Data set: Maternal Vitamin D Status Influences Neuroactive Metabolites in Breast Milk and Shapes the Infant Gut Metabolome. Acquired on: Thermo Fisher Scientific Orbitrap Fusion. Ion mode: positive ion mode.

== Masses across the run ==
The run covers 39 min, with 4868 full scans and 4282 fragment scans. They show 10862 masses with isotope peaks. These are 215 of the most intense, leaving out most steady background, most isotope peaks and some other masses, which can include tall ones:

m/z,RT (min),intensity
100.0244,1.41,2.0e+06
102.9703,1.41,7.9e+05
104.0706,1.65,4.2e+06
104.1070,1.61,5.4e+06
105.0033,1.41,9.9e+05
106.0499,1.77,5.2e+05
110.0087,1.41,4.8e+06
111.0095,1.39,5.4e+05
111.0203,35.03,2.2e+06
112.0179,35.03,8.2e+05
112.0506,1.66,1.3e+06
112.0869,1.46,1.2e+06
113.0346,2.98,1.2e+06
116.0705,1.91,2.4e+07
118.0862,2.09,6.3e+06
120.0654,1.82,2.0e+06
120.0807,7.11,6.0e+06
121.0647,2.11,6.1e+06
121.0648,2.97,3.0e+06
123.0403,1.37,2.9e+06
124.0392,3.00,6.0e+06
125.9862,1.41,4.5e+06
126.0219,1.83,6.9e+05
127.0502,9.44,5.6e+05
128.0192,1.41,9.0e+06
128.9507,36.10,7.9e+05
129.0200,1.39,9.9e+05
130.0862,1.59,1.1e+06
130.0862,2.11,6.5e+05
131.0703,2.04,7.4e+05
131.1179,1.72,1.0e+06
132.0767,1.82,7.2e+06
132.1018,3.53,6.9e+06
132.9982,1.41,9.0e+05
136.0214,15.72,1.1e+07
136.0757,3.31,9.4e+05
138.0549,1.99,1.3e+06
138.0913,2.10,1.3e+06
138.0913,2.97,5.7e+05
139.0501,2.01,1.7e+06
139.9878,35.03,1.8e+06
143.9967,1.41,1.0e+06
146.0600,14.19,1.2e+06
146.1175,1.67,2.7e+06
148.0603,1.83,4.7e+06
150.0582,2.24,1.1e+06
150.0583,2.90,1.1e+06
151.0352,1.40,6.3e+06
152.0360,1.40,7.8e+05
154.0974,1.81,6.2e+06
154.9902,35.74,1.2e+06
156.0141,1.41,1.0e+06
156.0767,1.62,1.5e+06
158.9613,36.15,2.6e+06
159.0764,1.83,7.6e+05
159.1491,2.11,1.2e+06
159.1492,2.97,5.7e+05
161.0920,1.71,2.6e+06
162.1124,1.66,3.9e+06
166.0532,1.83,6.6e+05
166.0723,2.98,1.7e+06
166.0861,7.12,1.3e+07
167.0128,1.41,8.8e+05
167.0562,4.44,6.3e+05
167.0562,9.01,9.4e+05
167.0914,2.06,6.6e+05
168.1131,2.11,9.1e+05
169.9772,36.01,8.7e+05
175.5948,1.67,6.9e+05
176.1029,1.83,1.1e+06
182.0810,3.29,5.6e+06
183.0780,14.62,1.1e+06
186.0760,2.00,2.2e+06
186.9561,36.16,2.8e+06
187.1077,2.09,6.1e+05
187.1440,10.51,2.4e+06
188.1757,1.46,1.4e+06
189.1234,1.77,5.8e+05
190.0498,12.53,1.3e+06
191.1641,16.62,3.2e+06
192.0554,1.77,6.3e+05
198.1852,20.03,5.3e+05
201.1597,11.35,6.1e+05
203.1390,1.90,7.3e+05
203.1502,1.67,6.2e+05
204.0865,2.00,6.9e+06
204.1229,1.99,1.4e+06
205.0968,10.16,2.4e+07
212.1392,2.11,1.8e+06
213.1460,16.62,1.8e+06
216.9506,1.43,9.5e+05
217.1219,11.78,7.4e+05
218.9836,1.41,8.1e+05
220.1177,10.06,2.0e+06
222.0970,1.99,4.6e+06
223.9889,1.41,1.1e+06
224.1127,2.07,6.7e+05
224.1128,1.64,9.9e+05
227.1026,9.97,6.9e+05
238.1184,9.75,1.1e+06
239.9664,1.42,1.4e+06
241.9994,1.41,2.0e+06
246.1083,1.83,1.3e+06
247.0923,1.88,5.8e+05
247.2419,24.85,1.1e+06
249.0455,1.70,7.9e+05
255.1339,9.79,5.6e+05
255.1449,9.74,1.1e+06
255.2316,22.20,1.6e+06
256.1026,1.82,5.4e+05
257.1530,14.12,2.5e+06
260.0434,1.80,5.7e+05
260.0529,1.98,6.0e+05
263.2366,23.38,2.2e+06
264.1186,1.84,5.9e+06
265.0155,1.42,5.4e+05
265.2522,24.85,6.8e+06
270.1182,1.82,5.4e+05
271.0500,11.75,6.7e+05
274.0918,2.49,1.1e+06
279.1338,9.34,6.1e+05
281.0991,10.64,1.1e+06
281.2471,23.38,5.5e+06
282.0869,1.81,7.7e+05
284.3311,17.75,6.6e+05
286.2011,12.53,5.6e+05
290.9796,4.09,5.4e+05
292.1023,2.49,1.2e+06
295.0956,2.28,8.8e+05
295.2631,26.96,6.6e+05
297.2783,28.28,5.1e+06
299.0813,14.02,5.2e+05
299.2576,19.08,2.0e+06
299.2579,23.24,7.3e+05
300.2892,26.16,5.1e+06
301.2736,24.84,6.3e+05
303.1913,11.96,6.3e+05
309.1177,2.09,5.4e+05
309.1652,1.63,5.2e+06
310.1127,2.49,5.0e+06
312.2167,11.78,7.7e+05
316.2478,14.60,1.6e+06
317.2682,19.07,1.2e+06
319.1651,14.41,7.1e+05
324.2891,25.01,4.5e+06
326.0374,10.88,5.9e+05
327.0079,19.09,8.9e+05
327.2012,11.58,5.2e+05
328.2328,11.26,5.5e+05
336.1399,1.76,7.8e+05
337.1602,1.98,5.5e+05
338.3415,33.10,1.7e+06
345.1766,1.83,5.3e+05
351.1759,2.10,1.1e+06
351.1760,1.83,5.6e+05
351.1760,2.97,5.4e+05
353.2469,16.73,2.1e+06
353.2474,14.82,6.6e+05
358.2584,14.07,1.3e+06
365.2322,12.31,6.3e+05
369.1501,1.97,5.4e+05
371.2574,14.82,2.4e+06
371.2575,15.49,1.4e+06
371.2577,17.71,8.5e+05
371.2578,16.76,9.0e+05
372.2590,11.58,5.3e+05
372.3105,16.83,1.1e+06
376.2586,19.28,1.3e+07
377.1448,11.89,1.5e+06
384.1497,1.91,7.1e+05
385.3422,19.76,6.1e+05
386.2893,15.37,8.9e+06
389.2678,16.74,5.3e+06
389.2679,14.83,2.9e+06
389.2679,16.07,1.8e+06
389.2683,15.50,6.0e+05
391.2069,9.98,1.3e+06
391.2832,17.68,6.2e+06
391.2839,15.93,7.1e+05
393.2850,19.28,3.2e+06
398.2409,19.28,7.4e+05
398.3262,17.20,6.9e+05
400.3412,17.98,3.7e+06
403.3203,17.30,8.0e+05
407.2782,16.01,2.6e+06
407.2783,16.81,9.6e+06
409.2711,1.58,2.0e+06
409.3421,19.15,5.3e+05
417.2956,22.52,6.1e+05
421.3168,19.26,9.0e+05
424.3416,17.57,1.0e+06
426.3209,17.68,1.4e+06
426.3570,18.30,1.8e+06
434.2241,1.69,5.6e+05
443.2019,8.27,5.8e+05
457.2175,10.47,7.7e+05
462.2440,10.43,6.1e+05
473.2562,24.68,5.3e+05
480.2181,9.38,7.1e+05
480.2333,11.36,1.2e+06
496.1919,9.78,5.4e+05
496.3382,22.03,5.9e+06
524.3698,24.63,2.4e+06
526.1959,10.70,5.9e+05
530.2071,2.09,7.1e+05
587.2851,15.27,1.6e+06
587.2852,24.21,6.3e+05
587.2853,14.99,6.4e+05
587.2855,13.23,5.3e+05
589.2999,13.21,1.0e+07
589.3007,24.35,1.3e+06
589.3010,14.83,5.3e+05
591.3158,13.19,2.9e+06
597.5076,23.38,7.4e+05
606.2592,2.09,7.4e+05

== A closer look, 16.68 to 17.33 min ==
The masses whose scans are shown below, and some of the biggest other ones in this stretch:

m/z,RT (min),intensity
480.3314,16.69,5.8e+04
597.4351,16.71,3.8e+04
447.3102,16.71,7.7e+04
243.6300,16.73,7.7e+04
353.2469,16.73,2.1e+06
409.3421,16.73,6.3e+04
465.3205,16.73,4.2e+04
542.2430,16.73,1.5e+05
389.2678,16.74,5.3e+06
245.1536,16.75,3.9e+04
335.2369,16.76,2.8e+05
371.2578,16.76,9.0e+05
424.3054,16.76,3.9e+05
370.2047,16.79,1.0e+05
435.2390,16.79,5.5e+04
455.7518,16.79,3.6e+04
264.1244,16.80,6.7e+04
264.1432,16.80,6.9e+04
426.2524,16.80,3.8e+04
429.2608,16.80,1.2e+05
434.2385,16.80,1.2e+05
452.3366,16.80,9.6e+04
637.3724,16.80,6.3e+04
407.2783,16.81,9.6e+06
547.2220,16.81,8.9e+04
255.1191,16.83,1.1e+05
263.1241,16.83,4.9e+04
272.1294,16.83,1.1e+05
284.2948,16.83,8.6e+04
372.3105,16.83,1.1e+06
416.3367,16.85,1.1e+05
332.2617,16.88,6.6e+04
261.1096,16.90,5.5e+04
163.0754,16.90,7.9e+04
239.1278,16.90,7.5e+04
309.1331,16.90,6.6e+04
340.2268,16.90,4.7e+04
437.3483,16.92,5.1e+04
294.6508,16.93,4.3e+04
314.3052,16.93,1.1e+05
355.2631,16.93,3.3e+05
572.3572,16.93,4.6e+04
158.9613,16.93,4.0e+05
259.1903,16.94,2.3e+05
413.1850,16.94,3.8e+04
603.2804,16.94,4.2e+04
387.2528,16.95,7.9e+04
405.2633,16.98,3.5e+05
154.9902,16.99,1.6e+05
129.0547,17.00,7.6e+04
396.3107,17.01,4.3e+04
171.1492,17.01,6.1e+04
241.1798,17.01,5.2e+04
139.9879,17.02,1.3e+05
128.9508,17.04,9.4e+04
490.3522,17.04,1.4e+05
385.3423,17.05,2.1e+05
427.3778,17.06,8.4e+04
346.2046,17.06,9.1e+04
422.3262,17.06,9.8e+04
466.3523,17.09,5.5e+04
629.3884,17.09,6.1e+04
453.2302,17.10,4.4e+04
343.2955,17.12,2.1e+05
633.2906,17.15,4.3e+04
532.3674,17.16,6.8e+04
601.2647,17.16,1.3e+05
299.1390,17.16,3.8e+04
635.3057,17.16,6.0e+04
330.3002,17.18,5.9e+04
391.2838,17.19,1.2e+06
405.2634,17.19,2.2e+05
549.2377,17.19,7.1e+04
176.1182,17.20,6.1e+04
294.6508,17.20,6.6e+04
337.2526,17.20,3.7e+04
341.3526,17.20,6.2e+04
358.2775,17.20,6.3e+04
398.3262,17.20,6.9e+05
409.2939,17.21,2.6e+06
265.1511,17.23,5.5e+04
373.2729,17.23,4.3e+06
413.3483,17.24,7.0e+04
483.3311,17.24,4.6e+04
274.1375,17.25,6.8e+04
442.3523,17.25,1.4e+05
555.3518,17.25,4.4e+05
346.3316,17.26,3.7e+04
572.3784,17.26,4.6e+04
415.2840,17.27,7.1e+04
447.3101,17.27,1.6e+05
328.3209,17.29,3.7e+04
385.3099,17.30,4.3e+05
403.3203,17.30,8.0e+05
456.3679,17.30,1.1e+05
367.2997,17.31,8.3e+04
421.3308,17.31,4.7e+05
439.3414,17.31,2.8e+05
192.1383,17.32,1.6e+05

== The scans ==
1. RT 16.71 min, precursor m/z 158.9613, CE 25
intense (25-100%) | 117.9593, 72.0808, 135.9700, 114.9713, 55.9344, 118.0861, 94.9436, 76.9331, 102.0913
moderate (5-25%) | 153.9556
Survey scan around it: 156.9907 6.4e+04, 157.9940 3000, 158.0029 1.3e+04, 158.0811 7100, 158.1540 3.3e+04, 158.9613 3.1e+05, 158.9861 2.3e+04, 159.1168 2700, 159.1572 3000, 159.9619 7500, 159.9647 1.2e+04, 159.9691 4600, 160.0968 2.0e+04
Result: Likely salt cluster ion.

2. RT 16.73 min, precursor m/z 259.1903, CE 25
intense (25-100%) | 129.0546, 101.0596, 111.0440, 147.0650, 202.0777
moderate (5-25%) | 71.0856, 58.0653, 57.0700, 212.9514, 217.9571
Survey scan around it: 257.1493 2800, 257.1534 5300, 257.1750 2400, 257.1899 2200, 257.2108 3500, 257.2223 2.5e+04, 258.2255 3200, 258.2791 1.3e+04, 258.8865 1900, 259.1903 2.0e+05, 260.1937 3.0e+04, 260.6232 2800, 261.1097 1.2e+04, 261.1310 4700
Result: Likely Mono(2-ethylhexyl) adipate, CCCCC(CC)COC(=O)CCCCC(=O)O or a close isomer (C14H26O4, [M+H]+). Class: Fatty Acyls.
Chance of each structure for C14H26O4 [M+H]+: Mono(2-ethylhexyl) adipate, CCCCC(CC)COC(=O)CCCCC(=O)O (0.20); Diisobutyl adipate, CC(C)COC(=O)CCCCC(=O)OCC(C)C (0.04); something else (0.76)
Peaks: 57.0700 C4H9+; 71.0856 C5H11+ loss of C9H16O4; 101.0596 C5H9O2+ loss of C9H18O2; 111.0440 C6H7O2+; 129.0546 C6H9O3+ loss of C8H18O; 147.0650 C6H11O4+ loss of C8H16

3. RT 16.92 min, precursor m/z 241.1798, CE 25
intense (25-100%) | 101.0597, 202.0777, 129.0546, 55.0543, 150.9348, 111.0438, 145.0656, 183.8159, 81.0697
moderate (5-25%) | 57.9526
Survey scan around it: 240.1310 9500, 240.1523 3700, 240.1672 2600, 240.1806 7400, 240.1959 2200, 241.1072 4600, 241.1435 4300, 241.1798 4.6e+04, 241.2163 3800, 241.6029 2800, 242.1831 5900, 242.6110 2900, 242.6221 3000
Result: The ion is C14H25O3+. This ion alone may not settle the call.
Peaks: 55.0543 C4H7+ loss of C10H18O3; 81.0697 C6H9+ loss of C8H16O3; 101.0597 C5H9O2+ loss of C9H16O; 111.0438 C6H7O2+ loss of C8H18O; 129.0546 C6H9O3+ loss of C8H16

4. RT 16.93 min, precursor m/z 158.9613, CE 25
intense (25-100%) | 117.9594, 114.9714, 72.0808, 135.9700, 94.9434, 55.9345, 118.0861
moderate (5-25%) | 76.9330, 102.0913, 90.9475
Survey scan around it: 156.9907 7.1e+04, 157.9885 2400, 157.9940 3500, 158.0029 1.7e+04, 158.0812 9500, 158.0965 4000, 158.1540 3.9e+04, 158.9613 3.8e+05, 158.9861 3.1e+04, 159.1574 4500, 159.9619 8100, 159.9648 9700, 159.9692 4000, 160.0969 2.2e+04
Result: Likely salt cluster ion.

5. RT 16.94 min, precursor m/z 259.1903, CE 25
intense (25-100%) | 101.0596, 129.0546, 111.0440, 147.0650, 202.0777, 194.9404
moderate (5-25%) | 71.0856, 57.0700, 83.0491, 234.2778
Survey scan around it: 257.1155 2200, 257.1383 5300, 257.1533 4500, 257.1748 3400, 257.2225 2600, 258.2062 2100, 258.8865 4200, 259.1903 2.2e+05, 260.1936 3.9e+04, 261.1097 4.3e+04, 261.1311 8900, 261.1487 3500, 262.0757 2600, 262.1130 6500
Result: Likely Mono(2-ethylhexyl) adipate, CCCCC(CC)COC(=O)CCCCC(=O)O or a close isomer (C14H26O4, [M+H]+). Class: Fatty Acyls.
Chance of each structure for C14H26O4 [M+H]+: Mono(2-ethylhexyl) adipate, CCCCC(CC)COC(=O)CCCCC(=O)O (0.20); Diisobutyl adipate, CC(C)COC(=O)CCCCC(=O)OCC(C)C (0.04); something else (0.76)
Peaks: 57.0700 C4H9+; 71.0856 C5H11+ loss of C9H16O4; 83.0491 C5H7O+ loss of C9H20O3; 101.0596 C5H9O2+ loss of C9H18O2; 111.0440 C6H7O2+; 129.0546 C6H9O3+ loss of C8H18O; 147.0650 C6H11O4+ loss of C8H16

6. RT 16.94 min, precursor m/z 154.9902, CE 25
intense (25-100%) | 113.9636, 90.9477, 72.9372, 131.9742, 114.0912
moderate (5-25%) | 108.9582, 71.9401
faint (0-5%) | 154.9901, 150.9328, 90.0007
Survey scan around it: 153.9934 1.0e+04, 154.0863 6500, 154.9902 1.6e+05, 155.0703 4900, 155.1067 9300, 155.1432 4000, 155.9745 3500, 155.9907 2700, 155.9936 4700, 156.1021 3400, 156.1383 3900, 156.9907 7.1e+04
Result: Likely inorganic or metal-containing ion.

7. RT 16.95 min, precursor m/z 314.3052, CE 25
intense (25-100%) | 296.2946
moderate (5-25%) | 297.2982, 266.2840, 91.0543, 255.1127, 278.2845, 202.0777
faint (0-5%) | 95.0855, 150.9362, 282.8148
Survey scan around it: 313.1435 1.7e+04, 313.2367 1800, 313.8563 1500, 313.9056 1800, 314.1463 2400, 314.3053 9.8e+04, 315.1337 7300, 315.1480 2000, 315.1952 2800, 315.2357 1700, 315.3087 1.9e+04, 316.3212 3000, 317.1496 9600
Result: C19H40NO2+; most likely C19H39NO2 as [M+H]+. No structure assigned.
Peaks: 91.0543 C7H7+; 95.0855 C7H11+; 266.2840 C18H36N+ loss of CH4O2; 278.2845 C19H36N+ loss of 2 H2O; 296.2946 C19H38NO+ loss of H2O

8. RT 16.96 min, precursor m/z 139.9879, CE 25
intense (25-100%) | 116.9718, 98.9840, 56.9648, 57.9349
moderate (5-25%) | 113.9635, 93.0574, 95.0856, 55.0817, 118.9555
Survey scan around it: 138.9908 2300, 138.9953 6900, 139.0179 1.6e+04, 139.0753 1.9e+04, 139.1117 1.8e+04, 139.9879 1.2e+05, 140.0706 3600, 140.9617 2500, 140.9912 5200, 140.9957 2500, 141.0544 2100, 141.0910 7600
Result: Likely inorganic or metal-containing ion.

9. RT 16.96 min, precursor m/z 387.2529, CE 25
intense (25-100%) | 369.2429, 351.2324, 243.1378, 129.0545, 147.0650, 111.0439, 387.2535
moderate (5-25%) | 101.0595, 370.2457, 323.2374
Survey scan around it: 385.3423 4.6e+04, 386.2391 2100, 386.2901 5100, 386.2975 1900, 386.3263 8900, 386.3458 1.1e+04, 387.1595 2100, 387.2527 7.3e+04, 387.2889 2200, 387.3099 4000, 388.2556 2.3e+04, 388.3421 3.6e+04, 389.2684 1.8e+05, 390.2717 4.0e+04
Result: Precursor ion composition C24H35O4+; no structure assigned.
Peaks: 101.0595 C5H9O2+; 111.0439 C6H7O2+; 129.0545 C6H9O3+; 147.0650 C6H11O4+; 243.1378 C16H19O2+ loss of C8H16O2; 323.2374 C23H31O+ loss of CH2O2 + H2O; 351.2324 C24H31O2+ loss of 2 H2O; 369.2429 C24H33O3+ loss of H2O; 387.2535 precursor

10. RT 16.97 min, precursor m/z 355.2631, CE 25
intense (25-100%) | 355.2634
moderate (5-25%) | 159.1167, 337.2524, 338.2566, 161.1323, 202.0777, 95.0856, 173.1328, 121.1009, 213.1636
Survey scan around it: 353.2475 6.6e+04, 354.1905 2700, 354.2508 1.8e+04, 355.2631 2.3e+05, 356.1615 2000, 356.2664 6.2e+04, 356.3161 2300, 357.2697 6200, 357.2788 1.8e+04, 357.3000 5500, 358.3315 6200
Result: The ion is C24H35O2+. Class: Steroids and steroid derivatives.
Chance of each structure for C24H38O4 [M+H-2H2O]+: CC(CCC(=O)O)C1CCC2C3CC(=O)C4CC(O)CCC4(C)C3CCC12C (0.07); 3beta,7beta-Dihydroxychol-5-en-24-oic Acid, CC(CCC(=O)O)C1CCC2C3C(O)C=C4CC(O)CCC4(C)C3CCC12C (0.07); something else (0.86)
Peaks: 95.0856 C7H11+; 121.1009 C9H13+; 159.1167 C12H15+ loss of C12H20O2; 161.1323 C12H17+ loss of C12H18O2; 173.1328 C13H17+ loss of C11H18O2; 213.1636 C16H21+ loss of C8H14O2; 337.2524 C24H33O+ loss of H2O; 355.2634 precursor

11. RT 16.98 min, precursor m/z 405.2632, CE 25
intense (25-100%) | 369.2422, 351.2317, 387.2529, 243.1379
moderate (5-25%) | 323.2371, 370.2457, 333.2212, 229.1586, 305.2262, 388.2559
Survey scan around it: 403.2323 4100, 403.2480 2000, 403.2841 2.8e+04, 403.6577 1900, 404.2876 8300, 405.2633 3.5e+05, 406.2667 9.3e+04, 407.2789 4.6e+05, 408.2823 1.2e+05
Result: Tentative: 3a-7,12-diketo-cholanic-acid (C24H36O5, [M+H]+), CC(CCC(=O)O)C1CCC2C3C(=O)CC4CC(O)CCC4(C)C3CC(=O)C12C, or a close isomer. Compound class: Steroids and steroid derivatives.
Peaks: 243.1379 C16H19O2+ loss of C8H18O3; 305.2262 C23H29+; 323.2371 C23H31O+; 333.2212 C24H29O+; 351.2317 C24H31O2+ loss of 3 H2O; 369.2422 C24H33O3+ loss of 2 H2O; 387.2529 C24H35O4+ loss of H2O

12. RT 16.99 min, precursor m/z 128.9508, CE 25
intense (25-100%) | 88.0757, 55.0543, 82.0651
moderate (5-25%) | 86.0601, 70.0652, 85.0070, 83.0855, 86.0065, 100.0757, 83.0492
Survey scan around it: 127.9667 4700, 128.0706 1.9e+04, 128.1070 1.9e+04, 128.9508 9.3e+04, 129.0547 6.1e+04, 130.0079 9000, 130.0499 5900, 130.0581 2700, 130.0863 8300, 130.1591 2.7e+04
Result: No formula scored well. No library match.

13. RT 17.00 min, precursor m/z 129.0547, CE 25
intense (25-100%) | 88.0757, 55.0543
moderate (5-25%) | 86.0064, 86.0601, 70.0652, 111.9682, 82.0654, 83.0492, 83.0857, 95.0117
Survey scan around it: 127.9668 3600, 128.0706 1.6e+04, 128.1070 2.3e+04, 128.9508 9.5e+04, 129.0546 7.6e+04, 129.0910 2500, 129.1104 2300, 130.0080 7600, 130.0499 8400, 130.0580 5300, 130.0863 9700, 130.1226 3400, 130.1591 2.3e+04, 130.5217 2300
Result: Losses from the precursor: C2H2O3 to 55.0543. Small ions: 83.0492 C5H7O+, 55.0543 C4H7+. No formula scored well. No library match. The spectrum may be mixed.

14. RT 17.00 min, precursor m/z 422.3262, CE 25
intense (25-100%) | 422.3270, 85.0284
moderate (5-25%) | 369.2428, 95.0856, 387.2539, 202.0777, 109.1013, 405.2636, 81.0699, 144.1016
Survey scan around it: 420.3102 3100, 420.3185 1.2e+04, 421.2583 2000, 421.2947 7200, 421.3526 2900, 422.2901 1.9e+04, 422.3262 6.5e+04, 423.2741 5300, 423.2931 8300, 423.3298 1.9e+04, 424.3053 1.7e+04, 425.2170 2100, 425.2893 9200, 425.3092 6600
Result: The ion is C25H44NO4+.
Peaks: 81.0699 C6H9+; 85.0284 C4H5O2+; 95.0856 C7H11+; 109.1013 C8H13+; 144.1016 C7H14NO2+; 422.3270 precursor

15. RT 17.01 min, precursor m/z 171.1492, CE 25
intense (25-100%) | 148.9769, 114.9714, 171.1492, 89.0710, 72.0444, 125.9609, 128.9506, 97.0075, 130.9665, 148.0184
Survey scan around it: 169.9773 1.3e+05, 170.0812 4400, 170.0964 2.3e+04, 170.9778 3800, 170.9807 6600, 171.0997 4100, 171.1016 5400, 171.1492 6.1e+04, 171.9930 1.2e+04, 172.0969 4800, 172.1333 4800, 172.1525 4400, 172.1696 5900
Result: Tentative composition C9H19N2O+. The call may need more than this one scan. Much of the strong signal is not assigned to this ion.

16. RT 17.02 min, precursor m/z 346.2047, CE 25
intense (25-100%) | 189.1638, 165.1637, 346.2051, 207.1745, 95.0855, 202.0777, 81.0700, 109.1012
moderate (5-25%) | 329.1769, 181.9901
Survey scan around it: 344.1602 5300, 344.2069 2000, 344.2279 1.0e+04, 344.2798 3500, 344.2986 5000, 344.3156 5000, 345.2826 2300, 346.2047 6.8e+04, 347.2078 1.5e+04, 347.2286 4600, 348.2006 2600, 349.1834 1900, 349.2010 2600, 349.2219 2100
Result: Tentative composition C17H32NO4S+. A better scan would help confirm this.
Peaks: 81.0700 C6H9+; 95.0855 C7H11+; 109.1012 C8H13+; 165.1637 C12H21+ loss of C5H11NO4S; 189.1638 C14H21+; 207.1745 C14H23O+ loss of C3H9NO3S; 329.1769 C17H29O4S+ loss of NH3; 346.2051 precursor

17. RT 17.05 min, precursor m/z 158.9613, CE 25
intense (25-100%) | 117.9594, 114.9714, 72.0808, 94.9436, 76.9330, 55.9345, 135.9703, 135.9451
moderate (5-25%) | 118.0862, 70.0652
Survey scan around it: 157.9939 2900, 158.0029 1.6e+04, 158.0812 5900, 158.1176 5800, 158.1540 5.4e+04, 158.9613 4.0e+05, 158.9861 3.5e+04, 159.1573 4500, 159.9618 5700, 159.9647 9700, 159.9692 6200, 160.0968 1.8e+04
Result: Likely salt cluster ion.

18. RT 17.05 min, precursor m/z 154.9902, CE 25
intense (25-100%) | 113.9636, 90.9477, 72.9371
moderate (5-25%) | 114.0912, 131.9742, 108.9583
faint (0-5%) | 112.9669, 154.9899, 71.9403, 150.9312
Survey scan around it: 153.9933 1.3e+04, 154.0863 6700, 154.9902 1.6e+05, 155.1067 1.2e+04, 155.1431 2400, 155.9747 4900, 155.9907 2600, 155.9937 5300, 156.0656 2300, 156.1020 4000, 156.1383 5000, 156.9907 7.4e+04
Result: Likely inorganic or metal-containing ion.

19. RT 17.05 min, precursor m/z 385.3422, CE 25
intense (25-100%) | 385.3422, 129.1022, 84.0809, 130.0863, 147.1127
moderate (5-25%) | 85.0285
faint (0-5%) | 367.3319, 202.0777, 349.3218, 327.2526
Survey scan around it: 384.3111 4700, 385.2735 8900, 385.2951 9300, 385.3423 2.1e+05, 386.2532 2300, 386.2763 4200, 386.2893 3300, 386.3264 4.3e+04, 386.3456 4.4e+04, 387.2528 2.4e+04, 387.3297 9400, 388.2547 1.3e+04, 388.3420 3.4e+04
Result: Lys-C16:0, C22H44N2O3, [M+H]+, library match (level 2). SMILES CCCCCCCCCCCCCCCC(=O)NC(CCCCN)C(=O)O Alternative with the same formula: CCCCCCCCCCCCCCCC(=O)NCCCCC(N)C(=O)O. Compound class: Carboxylic acids and derivatives.
Peaks: 84.0809 C5H10N+; 129.1022 C6H13N2O+; 130.0863 C6H12NO2+; 147.1127 C6H15N2O2+; 349.3218 C22H41N2O+ loss of 2 H2O; 367.3319 C22H43N2O2+ loss of H2O; 385.3422 precursor

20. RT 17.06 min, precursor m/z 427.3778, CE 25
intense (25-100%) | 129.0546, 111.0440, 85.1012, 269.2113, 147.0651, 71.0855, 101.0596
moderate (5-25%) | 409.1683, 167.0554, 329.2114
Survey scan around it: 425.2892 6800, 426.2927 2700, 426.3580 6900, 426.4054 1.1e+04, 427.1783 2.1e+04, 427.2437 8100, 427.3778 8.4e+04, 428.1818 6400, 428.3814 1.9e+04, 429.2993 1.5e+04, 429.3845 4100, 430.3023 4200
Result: C26H51O4+; most likely C26H50O4 as [M+H]+. No structure assigned. Class: Fatty Acyls.
Chance of each structure for C26H50O4 [M+H]+: bis(8-methylnonyl) hexanedioate, CC(C)CCCCCCCOC(=O)CCCCC(=O)OCCCCCCCC(C)C (0.20); didecyl hexanedioate, CCCCCCCCCCOC(=O)CCCCC(=O)OCCCCCCCCCC (0.05); CC(C)CCCC(C)CCOC(=O)CCCCC(=O)OCCC(C)CCCC(C)C (in silico) (0.04); bis(5-methyl-2-propan-2-ylhexyl) hexanedioate, CC(C)CCC(COC(=O)CCCCC(=O)OCC(CCC(C)C)C(C)C)C(C)C (0.04); bis(2-ethyloctyl) hexanedioate, CCCCCCC(CC)COC(=O)CCCCC(=O)OCC(CC)CCCCCC (0.04); something else (0.63)
Peaks: 71.0855 C5H11+; 85.1012 C6H13+; 101.0596 C5H9O2+; 111.0440 C6H7O2+; 129.0546 C6H9O3+; 147.0651 C6H11O4+; 269.2113 C16H29O3+ loss of C10H22O

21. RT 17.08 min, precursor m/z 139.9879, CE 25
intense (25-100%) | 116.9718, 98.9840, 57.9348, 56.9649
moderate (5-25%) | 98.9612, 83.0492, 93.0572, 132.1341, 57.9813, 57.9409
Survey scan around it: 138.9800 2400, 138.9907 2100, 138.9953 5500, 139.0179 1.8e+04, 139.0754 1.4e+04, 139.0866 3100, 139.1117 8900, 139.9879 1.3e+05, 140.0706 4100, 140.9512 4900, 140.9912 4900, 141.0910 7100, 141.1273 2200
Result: Likely inorganic or metal-containing ion.

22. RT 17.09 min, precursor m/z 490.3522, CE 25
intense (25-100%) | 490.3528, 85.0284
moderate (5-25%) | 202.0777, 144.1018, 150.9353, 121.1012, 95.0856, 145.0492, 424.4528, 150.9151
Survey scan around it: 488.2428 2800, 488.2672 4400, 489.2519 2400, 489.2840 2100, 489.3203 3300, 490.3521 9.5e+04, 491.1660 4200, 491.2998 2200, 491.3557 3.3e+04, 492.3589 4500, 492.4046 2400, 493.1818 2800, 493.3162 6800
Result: Tentatively the lipid CAR 22:5;O (C29H47NO5, [M+H]+). A better scan would help confirm this.
Peaks: 85.0284 C4H5O2+; 95.0856 C7H11+; 121.1012 C9H13+; 144.1018 C7H14NO2+; 145.0492 C6H9O4+; 490.3528 precursor

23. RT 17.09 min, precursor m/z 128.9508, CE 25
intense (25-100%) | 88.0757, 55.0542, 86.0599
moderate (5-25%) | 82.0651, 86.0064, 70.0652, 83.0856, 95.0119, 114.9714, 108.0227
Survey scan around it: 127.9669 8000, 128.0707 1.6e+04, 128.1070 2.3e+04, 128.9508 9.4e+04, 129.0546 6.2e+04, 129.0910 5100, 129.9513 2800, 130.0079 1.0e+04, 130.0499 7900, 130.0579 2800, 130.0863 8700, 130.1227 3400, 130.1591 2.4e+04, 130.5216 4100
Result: No formula scored well. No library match.

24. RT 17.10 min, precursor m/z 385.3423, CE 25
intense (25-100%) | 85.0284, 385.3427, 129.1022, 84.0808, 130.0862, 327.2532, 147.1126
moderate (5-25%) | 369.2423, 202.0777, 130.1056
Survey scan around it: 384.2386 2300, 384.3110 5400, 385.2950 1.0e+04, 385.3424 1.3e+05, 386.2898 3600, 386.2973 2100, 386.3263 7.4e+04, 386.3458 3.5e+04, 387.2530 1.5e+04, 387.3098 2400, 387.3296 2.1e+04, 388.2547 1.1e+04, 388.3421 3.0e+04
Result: The ion is C22H45N2O3+. Class: Carboxylic acids and derivatives.
Chance of each structure for C22H44N2O3 [M+H]+: 2-amino-6-(hexadecanoylamino)hexanoic acid, CCCCCCCCCCCCCCCC(=O)NCCCCC(N)C(=O)O (0.13); Lys-C16:0, CCCCCCCCCCCCCCCC(=O)NC(CCCCN)C(=O)O (0.11); something else (0.76)
Peaks: 84.0808 C5H10N+; 85.0284 C4H5O2+; 129.1022 C6H13N2O+; 130.0862 C6H12NO2+; 147.1126 C6H15N2O2+; 385.3427 precursor

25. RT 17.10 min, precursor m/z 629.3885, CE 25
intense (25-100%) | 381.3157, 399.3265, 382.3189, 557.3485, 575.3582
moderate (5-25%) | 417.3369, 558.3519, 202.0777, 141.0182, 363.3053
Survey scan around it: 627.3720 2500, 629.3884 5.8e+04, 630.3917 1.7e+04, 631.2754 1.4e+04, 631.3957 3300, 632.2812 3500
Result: C33H57O11+; most likely C33H56O11 as [M+H]+. No structure assigned.

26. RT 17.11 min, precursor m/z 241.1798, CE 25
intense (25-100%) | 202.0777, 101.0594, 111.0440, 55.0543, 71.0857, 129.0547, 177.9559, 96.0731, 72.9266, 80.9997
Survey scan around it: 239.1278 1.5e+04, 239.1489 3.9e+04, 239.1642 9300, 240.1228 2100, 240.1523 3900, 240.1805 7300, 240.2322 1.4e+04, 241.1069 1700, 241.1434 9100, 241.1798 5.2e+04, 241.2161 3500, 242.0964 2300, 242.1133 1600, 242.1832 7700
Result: The ion is C14H25O3+. This ion alone may not settle the call.

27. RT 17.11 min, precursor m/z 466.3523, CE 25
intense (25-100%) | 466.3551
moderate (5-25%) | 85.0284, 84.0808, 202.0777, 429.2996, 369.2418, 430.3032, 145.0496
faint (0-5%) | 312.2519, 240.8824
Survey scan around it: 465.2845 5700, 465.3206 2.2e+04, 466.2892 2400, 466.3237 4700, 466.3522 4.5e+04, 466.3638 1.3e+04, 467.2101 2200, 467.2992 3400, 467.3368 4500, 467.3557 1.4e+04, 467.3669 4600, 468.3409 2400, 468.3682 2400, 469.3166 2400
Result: Tentative composition C27H48NO5+.

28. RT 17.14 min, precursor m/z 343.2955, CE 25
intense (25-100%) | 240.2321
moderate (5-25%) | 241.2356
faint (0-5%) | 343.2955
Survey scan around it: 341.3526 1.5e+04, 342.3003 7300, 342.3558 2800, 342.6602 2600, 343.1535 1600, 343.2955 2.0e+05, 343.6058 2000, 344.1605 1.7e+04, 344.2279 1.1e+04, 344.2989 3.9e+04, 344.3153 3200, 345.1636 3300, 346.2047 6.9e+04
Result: The ion is C19H39N2O3+. Class: Carboxylic acids and derivatives.
Peaks: 240.2321 C15H30NO+ loss of C4H9NO2; 343.2955 precursor

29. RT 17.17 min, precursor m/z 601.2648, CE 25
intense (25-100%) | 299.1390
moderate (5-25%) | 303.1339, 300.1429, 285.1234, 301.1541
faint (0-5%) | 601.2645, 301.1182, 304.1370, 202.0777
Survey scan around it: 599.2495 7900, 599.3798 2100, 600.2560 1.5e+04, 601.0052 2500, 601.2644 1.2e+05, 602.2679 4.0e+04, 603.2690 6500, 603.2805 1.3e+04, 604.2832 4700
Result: The ion is C33H37N4O7+. Class: Tetrapyrroles and derivatives.
Peaks: 285.1234 C16H17N2O3+; 299.1390 C17H19N2O3+; 301.1541 C17H21N2O3+; 303.1339 C16H19N2O4+; 601.2645 precursor

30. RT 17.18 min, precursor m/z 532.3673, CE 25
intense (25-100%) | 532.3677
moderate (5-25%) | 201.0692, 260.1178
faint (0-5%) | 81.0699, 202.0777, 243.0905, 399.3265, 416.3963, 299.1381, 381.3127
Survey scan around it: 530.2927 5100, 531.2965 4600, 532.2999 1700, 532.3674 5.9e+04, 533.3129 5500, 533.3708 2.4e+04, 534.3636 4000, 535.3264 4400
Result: Small ions: 81.0699 C6H9+. No formula scored well. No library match.

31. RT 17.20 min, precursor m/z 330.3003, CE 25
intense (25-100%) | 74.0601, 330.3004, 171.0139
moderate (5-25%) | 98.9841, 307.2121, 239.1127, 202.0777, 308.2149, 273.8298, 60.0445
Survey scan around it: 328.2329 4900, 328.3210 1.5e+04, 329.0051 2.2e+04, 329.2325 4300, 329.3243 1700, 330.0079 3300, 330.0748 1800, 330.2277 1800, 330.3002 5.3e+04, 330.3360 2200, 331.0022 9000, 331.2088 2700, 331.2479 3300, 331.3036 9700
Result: Tentative composition C19H40NO3+.

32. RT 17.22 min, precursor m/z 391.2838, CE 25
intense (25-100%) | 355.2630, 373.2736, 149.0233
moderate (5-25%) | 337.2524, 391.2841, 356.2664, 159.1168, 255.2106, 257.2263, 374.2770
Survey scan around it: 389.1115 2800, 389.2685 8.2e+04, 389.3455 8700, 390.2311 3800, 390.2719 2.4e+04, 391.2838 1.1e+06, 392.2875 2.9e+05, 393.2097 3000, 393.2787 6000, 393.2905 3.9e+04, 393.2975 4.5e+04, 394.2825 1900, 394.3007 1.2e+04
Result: The ion is C24H39O4+. Class: Steroids and steroid derivatives.
Peaks: 149.0233 C8H5O3+; 159.1168 C12H15+; 255.2106 C19H27+ loss of C5H12O4; 257.2263 C19H29+ loss of C5H10O4; 337.2524 C24H33O+ loss of 3 H2O; 355.2630 C24H35O2+ loss of 2 H2O; 373.2736 C24H37O3+ loss of H2O; 391.2841 precursor

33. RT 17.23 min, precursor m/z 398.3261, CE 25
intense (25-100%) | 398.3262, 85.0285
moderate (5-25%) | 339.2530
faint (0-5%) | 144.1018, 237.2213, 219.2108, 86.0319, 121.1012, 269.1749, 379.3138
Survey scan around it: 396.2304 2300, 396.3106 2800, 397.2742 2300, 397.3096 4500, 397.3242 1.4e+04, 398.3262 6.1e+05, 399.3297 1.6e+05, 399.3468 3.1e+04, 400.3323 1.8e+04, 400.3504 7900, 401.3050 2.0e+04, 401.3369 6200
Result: C23H44NO4+; most likely C23H44NO4 as [M]+. No structure assigned. Class: Fatty Acyls.
Peaks: 85.0285 C4H5O2+; 144.1018 C7H14NO2+; 237.2213 C16H29O+ loss of C7H15NO3; 339.2530 C20H35O4+ loss of C3H9N; 398.3262 precursor

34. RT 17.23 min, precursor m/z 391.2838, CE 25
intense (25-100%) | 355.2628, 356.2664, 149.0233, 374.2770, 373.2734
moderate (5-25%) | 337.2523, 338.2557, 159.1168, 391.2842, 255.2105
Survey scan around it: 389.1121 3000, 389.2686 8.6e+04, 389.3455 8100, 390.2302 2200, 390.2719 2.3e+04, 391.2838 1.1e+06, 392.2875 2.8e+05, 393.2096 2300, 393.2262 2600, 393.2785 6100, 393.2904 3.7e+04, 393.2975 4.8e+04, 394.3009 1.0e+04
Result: The ion is C24H39O4+. Class: Steroids and steroid derivatives.
Chance of each structure for C24H38O4 [M+H]+: CC(CCC(=O)O)C1CCC2C3CC(=O)C4CC(O)CCC4(C)C3CCC12C (0.11); 3beta-Hydroxy-11-oxo-5beta-cholan-24-oic Acid, CC(CCC(=O)O)C1CCC2C3CCC4CC(O)CCC4(C)C3C(=O)CC12C (0.06); 3beta,7beta-Dihydroxychol-5-en-24-oic Acid, CC(CCC(=O)O)C1CCC2C3C(O)C=C4CC(O)CCC4(C)C3CCC12C (0.06); 3alpha,12beta-Dihydroxy-5beta-chol-9(11)-en-24-oic Acid, CC(CCC(=O)O)C1CCC2C3CCC4CC(O)CCC4(C)C3=CC(O)C12C (0.05); CC(CCC(=O)O)C1CCC2C3C4OC4C4CC(O)CCC4(C)C3CCC12C (0.03); something else (0.69)
Peaks: 149.0233 C8H5O3+; 159.1168 C12H15+; 255.2105 C19H27+ loss of C5H12O4; 337.2523 C24H33O+ loss of 3 H2O; 355.2628 C24H35O2+ loss of 2 H2O; 373.2734 C24H37O3+ loss of H2O; 391.2842 precursor

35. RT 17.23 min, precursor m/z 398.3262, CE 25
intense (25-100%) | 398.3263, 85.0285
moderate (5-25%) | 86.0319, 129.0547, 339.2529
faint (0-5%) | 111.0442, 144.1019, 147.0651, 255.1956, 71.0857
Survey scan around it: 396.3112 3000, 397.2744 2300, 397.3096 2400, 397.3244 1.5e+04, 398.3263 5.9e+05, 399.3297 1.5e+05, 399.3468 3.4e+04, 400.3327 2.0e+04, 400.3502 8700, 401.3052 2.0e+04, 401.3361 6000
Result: CAR 16:1, C23H43NO4, [M+H]+; acylcarnitine by its class-specific fragments.
Peaks: 71.0857 C5H11+; 85.0285 C4H5O2+; 111.0442 C6H7O2+; 129.0547 C6H9O3+; 144.1019 C7H14NO2+; 147.0651 C6H11O4+; 255.1956 C15H27O3+ loss of C8H17NO; 339.2529 C20H35O4+ loss of C3H9N; 398.3263 precursor

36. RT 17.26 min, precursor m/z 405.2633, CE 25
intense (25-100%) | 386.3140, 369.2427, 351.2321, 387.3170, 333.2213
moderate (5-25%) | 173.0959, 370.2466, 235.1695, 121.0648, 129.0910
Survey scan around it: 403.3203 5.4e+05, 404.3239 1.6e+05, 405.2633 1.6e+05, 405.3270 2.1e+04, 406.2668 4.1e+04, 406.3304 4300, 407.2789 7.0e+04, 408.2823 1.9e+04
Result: The ion is C24H37O5+. Class: Steroids and steroid derivatives.
Chance of each structure for C24H36O5 [M+H]+: 2beta,3beta-Dihydroxy-6-oxo-5alpha-chol-7-en-24-oic acid, CC(CCC(=O)O)C1CCC2C3=CC(=O)C4CC(O)C(O)CC4(C)C3CCC21C (0.15); 6beta,12alpha-Dihydroxy-3-oxochol-4-en-24-oic Acid, CC(CCC(=O)O)C1CCC2C3CC(O)C4=CC(=O)CCC4(C)C3CC(O)C12C (0.04); 7alpha,12alpha-dihydroxy-3-oxochol-4-en-24-oate, CC(CCC(=O)O)C1CCC2C3C(O)CC4=CC(=O)CCC4(C)C3CC(O)C12C (0.03); something else (0.78)
Peaks: 121.0648 C8H9O+; 129.0910 C7H13O2+; 173.0959 C12H13O+; 235.1695 C15H23O2+ loss of C9H14O3; 333.2213 C24H29O+; 351.2321 C24H31O2+ loss of 3 H2O; 369.2427 C24H33O3+ loss of 2 H2O

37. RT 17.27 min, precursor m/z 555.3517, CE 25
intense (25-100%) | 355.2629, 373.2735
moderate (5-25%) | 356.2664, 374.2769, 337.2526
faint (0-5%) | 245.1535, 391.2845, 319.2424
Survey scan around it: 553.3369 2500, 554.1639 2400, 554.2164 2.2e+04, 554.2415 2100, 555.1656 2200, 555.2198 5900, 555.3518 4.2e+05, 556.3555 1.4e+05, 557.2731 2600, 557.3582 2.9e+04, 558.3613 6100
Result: C30H51O9+; most likely C30H50O9 as [M+H]+. No structure assigned. Much of the strong signal is not assigned to this ion.

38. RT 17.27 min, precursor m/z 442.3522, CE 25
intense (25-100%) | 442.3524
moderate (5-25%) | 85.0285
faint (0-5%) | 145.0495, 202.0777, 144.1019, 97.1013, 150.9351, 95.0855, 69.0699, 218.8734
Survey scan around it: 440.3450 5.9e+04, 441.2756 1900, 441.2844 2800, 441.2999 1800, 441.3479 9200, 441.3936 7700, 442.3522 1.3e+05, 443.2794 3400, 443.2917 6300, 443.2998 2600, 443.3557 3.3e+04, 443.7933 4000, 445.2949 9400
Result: CAR 18:1;O, C25H47NO5, [M+H]+; acylcarnitine by its class-specific fragments.
Peaks: 69.0699 C5H9+; 85.0285 C4H5O2+; 95.0855 C7H11+; 97.1013 C7H13+; 144.1019 C7H14NO2+; 145.0495 C6H9O4+; 442.3524 precursor

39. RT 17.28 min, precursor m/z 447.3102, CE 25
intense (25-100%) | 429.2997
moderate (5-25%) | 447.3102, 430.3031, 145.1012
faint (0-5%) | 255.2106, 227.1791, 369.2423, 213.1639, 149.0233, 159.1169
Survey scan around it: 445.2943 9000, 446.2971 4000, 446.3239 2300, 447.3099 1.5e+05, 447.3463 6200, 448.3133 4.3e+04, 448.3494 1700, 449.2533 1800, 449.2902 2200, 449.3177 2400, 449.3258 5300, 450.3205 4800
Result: C27H43O5+; most likely C27H46O7 as [M+H-2H2O]+. No structure assigned. Class: Steroids and steroid derivatives.
Peaks: 145.1012 C11H13+; 213.1639 C16H21+; 227.1791 C17H23+; 255.2106 C19H27+ loss of C8H16O5; 369.2423 C24H33O3+; 429.2997 C27H41O4+ loss of H2O; 447.3102 precursor

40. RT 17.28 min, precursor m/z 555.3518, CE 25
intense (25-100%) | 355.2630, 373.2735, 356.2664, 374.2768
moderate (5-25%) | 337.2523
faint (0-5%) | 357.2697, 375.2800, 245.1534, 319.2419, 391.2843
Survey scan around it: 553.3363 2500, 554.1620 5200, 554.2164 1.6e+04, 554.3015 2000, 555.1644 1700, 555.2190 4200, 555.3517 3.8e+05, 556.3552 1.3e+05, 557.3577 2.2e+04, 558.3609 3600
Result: C30H51O9+; most likely C30H50O9 as [M+H]+. No structure assigned. Much of the strong signal is not assigned to this ion.

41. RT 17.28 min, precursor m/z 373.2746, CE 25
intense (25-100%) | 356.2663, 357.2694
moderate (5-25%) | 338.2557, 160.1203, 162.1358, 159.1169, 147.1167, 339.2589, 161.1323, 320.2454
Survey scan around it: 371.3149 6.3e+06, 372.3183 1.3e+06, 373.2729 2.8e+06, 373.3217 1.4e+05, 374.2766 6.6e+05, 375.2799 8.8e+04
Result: Tentative composition C24H37O3+. This ion alone may not settle the call. Much of the strong signal is not assigned to this ion.

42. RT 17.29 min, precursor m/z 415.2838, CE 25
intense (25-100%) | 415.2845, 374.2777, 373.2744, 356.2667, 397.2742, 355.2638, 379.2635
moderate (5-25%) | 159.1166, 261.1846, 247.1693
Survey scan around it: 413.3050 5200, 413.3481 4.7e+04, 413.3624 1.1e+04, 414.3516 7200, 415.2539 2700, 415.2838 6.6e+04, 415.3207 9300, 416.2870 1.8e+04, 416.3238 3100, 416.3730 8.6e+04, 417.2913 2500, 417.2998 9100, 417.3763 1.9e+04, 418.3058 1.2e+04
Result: Tentative composition C26H39O4+.
Peaks: 159.1166 C12H15+; 247.1693 C16H23O2+ loss of C10H16O2; 261.1846 C17H25O2+ loss of C9H14O2; 355.2638 C24H35O2+ loss of C2H4O2; 373.2744 C24H37O3+ loss of C2H2O; 379.2635 C26H35O2+ loss of 2 H2O; 397.2742 C26H37O3+ loss of H2O; 415.2845 precursor

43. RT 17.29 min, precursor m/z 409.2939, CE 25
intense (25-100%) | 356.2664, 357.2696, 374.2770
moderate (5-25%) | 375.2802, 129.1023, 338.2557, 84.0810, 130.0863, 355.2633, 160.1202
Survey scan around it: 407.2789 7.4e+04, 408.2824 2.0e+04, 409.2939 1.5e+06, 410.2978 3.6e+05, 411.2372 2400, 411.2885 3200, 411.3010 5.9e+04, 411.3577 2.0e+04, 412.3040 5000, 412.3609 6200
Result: Small ions: 130.0863 C6H12NO2+, 129.1023 C6H13N2O+, 84.0810 C5H10N+. No formula scored well. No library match.

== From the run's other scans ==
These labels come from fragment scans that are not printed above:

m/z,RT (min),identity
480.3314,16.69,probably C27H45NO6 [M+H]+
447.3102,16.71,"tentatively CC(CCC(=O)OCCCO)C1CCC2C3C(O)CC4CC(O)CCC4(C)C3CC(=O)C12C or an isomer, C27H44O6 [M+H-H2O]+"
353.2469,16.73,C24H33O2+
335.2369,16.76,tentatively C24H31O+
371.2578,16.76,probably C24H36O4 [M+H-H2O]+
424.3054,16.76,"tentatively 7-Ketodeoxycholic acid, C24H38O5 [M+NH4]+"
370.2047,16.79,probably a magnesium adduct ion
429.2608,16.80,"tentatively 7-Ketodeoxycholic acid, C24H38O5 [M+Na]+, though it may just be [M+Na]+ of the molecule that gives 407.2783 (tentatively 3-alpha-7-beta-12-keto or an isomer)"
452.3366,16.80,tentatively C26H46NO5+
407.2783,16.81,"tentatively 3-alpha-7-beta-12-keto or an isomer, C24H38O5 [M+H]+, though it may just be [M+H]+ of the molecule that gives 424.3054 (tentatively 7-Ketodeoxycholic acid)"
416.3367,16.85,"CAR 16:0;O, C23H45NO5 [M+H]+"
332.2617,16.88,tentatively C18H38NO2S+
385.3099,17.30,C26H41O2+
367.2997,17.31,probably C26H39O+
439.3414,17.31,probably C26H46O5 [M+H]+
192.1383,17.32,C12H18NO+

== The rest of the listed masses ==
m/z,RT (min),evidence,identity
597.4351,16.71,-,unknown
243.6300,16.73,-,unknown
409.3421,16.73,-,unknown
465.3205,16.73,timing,probably [M+H]+ of the molecule that gives 447.3102 (C27H44O6)
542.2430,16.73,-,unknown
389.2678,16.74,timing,probably [M+H-H2O]+ of the molecule that gives 424.3054 (tentatively 7-Ketodeoxycholic acid)
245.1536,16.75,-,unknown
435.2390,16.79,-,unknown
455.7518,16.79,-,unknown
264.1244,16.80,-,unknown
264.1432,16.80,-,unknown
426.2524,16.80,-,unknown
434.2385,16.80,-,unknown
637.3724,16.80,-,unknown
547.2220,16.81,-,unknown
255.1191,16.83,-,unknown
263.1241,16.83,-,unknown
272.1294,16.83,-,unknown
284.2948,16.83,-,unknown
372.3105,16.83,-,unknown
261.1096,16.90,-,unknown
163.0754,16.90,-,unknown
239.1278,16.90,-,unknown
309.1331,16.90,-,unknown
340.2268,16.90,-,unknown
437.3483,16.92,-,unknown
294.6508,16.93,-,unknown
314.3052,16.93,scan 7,probably C19H39NO2 [M+H]+
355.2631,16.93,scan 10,C24H35O2+
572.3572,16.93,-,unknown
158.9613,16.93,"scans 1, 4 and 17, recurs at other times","probably a salt cluster ion (perhaps background, or a peak's tail)"
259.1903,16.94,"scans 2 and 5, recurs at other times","likely Mono(2-ethylhexyl) adipate or an isomer, C14H26O4 [M+H]+, usually a lab contaminant (perhaps background, or a peak's tail)"
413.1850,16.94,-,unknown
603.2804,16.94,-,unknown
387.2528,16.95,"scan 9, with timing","probably [M+H-H2O]+ of the molecule that gives 405.2633 (tentatively 3a-7,12-diketo-cholanic-acid or an isomer)"
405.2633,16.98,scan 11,"tentatively 3a-7,12-diketo-cholanic-acid or an isomer, C24H36O5 [M+H]+"
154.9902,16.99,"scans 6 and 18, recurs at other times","probably an inorganic or metal-containing ion (perhaps background, or a peak's tail)"
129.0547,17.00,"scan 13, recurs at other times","unknown (perhaps background, or a peak's tail)"
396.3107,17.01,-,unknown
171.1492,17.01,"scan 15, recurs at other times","tentatively C9H19N2O+ (the spectrum may be mixed) (perhaps background, or a peak's tail)"
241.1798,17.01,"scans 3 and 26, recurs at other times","probably C14H25O3+ (perhaps background, or a peak's tail)"
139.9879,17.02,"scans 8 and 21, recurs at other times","probably an inorganic or metal-containing ion (perhaps background, or a peak's tail)"
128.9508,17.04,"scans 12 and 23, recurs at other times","unknown (perhaps background, or a peak's tail)"
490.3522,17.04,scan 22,"tentatively CAR 22:5;O, C29H47NO5 [M+H]+"
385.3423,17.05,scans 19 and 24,"putatively Lys-C16:0 or an isomer, C22H44N2O3 [M+H]+"
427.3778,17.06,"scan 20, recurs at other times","probably C26H50O4 [M+H]+ (perhaps background, or a peak's tail)"
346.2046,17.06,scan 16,tentatively C17H32NO4S+
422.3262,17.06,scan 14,C25H44NO4+
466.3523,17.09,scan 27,tentatively C27H48NO5+
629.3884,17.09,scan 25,probably C33H56O11 [M+H]+
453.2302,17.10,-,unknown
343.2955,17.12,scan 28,C19H39N2O3+
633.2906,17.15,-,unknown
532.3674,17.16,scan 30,unknown
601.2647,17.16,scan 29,C33H37N4O7+
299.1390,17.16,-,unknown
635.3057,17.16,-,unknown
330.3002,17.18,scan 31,tentatively C19H40NO3+
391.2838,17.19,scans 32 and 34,C24H39O4+
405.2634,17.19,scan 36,C24H37O5+
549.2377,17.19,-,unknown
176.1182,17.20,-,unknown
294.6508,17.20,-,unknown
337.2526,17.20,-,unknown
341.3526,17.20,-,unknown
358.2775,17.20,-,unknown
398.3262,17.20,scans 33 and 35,"CAR 16:1, C23H43NO4 [M+H]+"
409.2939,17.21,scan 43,unknown
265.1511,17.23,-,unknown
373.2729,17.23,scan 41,tentatively C24H37O3+ (the spectrum may be mixed)
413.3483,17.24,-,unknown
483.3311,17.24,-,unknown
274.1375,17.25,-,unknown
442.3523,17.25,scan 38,"CAR 18:1;O, C25H47NO5 [M+H]+"
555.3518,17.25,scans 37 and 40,probably C30H50O9 [M+H]+ (the spectrum may be mixed)
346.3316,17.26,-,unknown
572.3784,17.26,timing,probably [M+NH4]+ of the molecule that gives 555.3518 (C30H50O9)
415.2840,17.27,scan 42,tentatively C26H39O4+
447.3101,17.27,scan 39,probably C27H46O7 [M+H-2H2O]+
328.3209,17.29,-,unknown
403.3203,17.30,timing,probably [M+H-2H2O]+ of the molecule that gives 439.3414 (C26H46O5)
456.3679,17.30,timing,probably [M+NH4]+ of the molecule that gives 439.3414 (C26H46O5)
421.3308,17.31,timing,probably [M+H-H2O]+ of the molecule that gives 439.3414 (C26H46O5)

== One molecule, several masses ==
- At 16.71 min, 2 masses probably come from one molecule, tentatively CC(CCC(=O)OCCCO)C1CCC2C3C(O)CC4CC(O)CCC4(C)C3CC(=O)C12C or an isomer (C27H44O6): 447.3102 [M+H-H2O]+ and 465.3205 [M+H]+.
- At 16.76 min, 2 masses probably come from one molecule, tentatively 7-Ketodeoxycholic acid (C24H38O5): 424.3054 [M+NH4]+ and 389.2678 [M+H-H2O]+.
- At 16.98 min, 2 masses probably come from one molecule, tentatively 3a-7,12-diketo-cholanic-acid or an isomer (C24H36O5): 405.2633 [M+H]+ and 387.2528 [M+H-H2O]+.
- At 17.25 min, 2 masses probably come from one molecule, C30H50O9: 555.3518 [M+H]+ and 572.3784 [M+NH4]+.
- At 17.31 min, 4 masses probably come from one molecule, C26H46O5: 439.3414 [M+H]+, 456.3679 [M+NH4]+, 421.3308 [M+H-H2O]+ and 403.3203 [M+H-2H2O]+.